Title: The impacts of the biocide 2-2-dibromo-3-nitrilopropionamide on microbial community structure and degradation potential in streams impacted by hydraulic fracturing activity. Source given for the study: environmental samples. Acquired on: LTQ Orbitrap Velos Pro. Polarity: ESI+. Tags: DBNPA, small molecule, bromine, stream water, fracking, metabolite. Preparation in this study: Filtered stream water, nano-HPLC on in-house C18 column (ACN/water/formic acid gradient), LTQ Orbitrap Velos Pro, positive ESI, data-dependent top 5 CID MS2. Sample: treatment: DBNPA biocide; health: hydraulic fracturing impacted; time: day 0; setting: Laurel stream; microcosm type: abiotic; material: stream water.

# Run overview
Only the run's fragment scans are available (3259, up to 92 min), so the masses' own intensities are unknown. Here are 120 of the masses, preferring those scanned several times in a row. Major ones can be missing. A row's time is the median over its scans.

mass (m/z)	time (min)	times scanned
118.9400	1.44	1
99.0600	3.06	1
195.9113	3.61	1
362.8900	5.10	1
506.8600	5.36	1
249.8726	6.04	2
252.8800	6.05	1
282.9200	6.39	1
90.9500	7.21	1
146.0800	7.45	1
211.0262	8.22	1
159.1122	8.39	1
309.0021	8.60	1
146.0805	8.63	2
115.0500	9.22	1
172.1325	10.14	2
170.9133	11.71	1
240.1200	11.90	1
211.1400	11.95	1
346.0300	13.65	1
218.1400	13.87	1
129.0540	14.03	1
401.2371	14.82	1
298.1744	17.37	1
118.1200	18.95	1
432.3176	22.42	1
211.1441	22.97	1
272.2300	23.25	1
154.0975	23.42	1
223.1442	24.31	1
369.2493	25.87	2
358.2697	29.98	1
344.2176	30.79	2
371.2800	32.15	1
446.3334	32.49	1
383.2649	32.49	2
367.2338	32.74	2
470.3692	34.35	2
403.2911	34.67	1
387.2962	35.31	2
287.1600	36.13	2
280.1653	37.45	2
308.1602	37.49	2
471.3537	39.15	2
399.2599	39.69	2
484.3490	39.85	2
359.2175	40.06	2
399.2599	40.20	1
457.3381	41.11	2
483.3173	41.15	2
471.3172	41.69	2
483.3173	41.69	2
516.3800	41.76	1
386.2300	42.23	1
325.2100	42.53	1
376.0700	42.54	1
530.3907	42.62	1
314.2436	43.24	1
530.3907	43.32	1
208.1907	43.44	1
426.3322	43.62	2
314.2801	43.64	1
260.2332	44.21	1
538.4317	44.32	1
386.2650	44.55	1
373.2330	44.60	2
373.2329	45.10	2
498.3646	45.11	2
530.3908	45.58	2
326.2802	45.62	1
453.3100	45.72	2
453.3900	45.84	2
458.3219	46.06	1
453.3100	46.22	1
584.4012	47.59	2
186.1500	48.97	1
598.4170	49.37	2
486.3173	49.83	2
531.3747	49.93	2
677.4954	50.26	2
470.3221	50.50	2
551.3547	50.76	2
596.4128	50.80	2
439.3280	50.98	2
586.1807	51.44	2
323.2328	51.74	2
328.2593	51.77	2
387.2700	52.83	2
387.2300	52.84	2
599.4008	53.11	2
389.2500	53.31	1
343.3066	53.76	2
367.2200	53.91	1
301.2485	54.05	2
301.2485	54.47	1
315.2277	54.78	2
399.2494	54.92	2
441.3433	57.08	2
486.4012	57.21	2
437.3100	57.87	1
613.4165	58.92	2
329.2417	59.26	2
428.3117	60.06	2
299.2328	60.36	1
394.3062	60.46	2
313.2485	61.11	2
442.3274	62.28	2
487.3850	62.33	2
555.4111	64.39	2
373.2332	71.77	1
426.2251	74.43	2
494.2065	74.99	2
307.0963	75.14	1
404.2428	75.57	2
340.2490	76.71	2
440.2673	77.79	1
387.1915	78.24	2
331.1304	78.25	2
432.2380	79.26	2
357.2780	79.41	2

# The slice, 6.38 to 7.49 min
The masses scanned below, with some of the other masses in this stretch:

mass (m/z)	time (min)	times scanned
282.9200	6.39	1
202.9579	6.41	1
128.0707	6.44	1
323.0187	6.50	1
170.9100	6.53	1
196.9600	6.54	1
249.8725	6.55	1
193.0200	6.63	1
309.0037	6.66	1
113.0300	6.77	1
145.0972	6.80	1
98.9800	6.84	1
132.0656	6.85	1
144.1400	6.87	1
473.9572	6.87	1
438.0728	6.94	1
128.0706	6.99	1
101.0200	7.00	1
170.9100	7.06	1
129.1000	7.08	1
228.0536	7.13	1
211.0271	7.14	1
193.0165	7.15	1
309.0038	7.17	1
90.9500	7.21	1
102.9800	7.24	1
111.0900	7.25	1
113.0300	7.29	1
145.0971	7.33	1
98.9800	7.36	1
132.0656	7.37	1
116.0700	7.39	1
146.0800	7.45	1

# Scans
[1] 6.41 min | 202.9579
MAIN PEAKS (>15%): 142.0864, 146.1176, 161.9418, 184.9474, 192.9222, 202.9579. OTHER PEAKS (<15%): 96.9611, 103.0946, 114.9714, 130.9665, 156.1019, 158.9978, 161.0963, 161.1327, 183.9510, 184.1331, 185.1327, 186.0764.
Losses from the precursor: H2O to 184.9474. No formula scored well. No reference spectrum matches.

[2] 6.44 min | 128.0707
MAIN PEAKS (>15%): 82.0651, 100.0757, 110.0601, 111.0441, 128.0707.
Composition C6H10NO2+; not identified further. Estimated probability 1.00.
Fragment ions:
m/z 82.0651 C5H8N+ (loss of CH2O2)
m/z 100.0757 C5H10NO+ (loss of CO)
m/z 110.0601 C6H8NO+ (loss of H2O)
m/z 111.0441 C6H7O2+ (loss of NH3)
m/z 128.0707 C6H10NO2+ precursor

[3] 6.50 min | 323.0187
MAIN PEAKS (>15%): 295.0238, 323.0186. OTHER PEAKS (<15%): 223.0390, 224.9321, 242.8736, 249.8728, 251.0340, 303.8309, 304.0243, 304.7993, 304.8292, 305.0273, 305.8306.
Losses from the precursor: CO to 295.0238. Tentative formulas, best first: C9H13N2O7P2+, score 0.09. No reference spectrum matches.

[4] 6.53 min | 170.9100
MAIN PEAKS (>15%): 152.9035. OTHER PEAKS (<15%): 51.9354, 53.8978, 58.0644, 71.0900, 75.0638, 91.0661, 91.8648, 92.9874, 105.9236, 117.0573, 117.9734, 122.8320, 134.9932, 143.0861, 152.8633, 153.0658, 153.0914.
No formula scored well. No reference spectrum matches.

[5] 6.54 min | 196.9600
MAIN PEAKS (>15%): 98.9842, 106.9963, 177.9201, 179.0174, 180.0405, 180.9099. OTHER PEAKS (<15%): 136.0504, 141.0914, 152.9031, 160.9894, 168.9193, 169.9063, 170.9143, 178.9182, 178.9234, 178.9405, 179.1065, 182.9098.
The ion at 98.9842 would be the monomer if this is a proton-bound dimer. Losses from the precursor: H3PO4 to 98.9842. No formula scored well. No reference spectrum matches.

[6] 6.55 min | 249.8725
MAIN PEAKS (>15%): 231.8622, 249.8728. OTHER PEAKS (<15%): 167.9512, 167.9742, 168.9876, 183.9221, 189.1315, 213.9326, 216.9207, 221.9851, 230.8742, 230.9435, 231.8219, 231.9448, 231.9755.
Reads as inorganic or metal-containing ion. A better scan would help confirm this. Estimated probability 0.78.

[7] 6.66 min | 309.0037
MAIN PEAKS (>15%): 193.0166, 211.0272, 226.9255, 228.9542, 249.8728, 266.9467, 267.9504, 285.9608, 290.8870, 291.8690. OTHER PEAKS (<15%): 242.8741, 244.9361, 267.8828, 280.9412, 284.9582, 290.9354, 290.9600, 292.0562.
Losses from the precursor: H3PO4 to 211.0272. No formula scored well. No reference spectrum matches.

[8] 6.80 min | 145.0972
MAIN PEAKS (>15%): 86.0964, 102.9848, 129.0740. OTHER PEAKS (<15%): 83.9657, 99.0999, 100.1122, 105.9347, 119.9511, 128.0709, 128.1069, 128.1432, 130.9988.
Ion C6H13N2O2+, likely [M+H]+ of C6H12N2O2; structure open. Estimated probability 0.87.
Possible structures for C6H12N2O2 [M+H]+ (probability):
0.26 Adipamide, NC(=O)CCCCC(N)=O
0.74 other
Fragment ions:
m/z 86.0964 C5H12N+ (loss of CHNO2)
m/z 128.0709 C6H10NO2+ (loss of NH3)

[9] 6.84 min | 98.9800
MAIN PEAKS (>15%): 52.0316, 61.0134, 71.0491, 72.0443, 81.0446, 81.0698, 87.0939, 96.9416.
No formula scored well. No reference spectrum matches.

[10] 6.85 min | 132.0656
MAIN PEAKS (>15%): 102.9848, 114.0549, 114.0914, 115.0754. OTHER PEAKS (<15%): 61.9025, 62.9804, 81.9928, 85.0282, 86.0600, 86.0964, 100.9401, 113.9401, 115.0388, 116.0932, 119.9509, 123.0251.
Ion C5H10NO3+, likely [M+H]+ of C5H9NO3; structure open. Some main peaks are unassigned, so the spectrum may be mixed.

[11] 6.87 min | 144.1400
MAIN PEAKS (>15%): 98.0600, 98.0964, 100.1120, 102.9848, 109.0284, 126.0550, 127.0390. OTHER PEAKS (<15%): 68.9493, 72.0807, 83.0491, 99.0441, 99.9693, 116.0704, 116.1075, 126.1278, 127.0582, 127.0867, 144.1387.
By mass alone: 126.1278 C8H16N+, 100.1120 C6H14N+, 98.0964 C6H12N+, 72.0807 C4H10N+. No formula scored well. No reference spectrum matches.

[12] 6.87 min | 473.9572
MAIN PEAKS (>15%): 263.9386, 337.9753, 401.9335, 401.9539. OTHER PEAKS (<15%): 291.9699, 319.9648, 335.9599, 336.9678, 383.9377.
Reads as inorganic or metal-containing ion. Estimated probability 0.80.

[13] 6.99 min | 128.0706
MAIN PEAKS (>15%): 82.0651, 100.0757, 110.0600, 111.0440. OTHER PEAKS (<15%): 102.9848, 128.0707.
Composition C6H10NO2+; not identified further. Estimated probability 1.00.
Fragment ions:
m/z 82.0651 C5H8N+ (loss of CH2O2)
m/z 100.0757 C5H10NO+ (loss of CO)
m/z 110.0600 C6H8NO+ (loss of H2O)
m/z 111.0440 C6H7O2+ (loss of NH3)
m/z 128.0707 C6H10NO2+ precursor

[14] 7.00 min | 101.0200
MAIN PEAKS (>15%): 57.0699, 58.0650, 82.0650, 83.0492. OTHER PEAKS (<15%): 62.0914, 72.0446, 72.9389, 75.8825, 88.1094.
No formula scored well. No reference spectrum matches.

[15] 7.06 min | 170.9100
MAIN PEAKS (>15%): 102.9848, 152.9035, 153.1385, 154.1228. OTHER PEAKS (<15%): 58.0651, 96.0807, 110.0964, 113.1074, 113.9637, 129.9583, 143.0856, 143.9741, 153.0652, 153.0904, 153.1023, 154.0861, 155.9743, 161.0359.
Reads as inorganic or metal-containing ion. A better scan would help confirm this. Estimated probability 0.78.

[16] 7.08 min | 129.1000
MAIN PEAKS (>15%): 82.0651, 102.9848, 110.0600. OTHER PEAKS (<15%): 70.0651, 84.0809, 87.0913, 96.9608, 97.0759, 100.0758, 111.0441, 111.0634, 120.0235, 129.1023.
Ion C6H13N2O+, likely [M+H]+ of C6H12N2O; structure open. Some main peaks are unassigned, so the spectrum may be mixed.

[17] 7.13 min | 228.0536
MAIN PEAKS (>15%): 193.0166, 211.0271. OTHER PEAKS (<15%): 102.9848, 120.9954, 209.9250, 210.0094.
Best ion formula, uncertain: C6H14NO6S+. Estimated probability 0.69.
Fragment ions:
m/z 102.9848 C3H3O2S+
m/z 120.9954 C3H5O3S+
m/z 193.0166 C6H9O5S+ (loss of H2O + NH3)
m/z 211.0271 C6H11O6S+ (loss of NH3)

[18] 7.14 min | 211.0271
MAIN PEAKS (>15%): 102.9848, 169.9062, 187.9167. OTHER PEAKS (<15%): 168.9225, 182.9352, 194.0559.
Reads as inorganic or metal-containing ion. Estimated probability 0.80.

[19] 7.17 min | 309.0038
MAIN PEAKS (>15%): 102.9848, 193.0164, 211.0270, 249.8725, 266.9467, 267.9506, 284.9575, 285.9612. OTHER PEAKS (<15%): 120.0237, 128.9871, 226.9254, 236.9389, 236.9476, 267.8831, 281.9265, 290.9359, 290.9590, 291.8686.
Reads as inorganic or metal-containing ion. Estimated probability 0.80.

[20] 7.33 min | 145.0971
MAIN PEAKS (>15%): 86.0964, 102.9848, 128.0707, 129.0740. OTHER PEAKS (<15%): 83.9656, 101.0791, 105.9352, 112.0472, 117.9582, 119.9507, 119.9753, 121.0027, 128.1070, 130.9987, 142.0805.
Ion C6H13N2O2+, likely [M+H]+ of C6H12N2O2; structure open. Some main peaks are unassigned, so the spectrum may be mixed.

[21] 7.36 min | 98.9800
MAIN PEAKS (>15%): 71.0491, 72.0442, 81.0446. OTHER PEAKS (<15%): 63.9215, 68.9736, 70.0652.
No formula scored well. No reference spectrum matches.

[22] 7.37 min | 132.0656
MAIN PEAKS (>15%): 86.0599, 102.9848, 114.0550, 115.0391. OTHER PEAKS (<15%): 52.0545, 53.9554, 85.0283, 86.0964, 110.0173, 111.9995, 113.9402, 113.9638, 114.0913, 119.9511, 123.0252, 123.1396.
Ion C5H10NO3+, likely [M+H]+ of C5H9NO3; structure open. Estimated probability 0.93.
Fragment ions:
m/z 86.0599 C4H8NO+ (loss of CH2O2)
m/z 114.0550 C5H8NO2+ (loss of H2O)
m/z 115.0391 C5H7O3+ (loss of NH3)

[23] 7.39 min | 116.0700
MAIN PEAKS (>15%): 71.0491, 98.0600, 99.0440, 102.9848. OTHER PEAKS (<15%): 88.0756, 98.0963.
Composition C5H10NO2+; not identified further. Estimated probability 0.99.
Fragment ions:
m/z 71.0491 C4H7O+ (loss of CH3NO)
m/z 88.0756 C4H10NO+ (loss of CO)
m/z 98.0600 C5H8NO+ (loss of H2O)
m/z 99.0440 C5H7O2+ (loss of NH3)

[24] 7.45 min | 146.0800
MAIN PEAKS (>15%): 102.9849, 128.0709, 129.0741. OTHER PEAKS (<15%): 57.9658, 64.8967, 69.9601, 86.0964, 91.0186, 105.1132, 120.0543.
Best ion formula, uncertain: C6H12NO3+. A better scan would help confirm this. Some main peaks are unassigned, so the spectrum may be mixed.

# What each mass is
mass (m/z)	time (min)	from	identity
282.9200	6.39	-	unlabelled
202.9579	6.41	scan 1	unlabelled
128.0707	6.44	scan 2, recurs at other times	C6H10NO2+ (perhaps background, or a peak's tail)
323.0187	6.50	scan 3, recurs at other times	unlabelled (perhaps background, or a peak's tail)
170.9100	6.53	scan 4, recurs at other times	unlabelled (perhaps background, or a peak's tail)
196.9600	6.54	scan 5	unlabelled
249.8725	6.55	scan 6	probably an inorganic or metal-containing ion
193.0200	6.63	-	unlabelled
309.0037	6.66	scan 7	unlabelled
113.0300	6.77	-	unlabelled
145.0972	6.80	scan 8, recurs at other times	probably C6H12N2O2 [M+H]+ (perhaps background, or a peak's tail)
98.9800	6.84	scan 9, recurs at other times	unlabelled (perhaps background, or a peak's tail)
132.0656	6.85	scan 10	probably C5H9NO3 [M+H]+ (the spectrum may be mixed)
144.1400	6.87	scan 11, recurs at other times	unlabelled (perhaps background, or a peak's tail)
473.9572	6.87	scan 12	probably an inorganic or metal-containing ion
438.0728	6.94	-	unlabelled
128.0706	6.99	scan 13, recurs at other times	C6H10NO2+ (perhaps background, or a peak's tail)
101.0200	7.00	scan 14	unlabelled
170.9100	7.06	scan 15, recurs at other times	probably an inorganic or metal-containing ion (perhaps background, or a peak's tail)
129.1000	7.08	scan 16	probably C6H12N2O [M+H]+ (the spectrum may be mixed)
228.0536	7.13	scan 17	tentatively C6H14NO6S+
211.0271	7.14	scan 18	probably an inorganic or metal-containing ion
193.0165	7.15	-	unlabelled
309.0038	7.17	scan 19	probably an inorganic or metal-containing ion
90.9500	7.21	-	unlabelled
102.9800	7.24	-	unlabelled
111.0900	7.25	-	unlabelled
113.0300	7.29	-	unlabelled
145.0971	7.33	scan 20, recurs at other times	probably C6H12N2O2 [M+H]+ (the spectrum may be mixed) (perhaps background, or a peak's tail)
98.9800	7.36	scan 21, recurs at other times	unlabelled (perhaps background, or a peak's tail)
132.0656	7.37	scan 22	probably C5H9NO3 [M+H]+
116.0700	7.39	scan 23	C5H10NO2+
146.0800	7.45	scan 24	tentatively C6H12NO3+ (the spectrum may be mixed)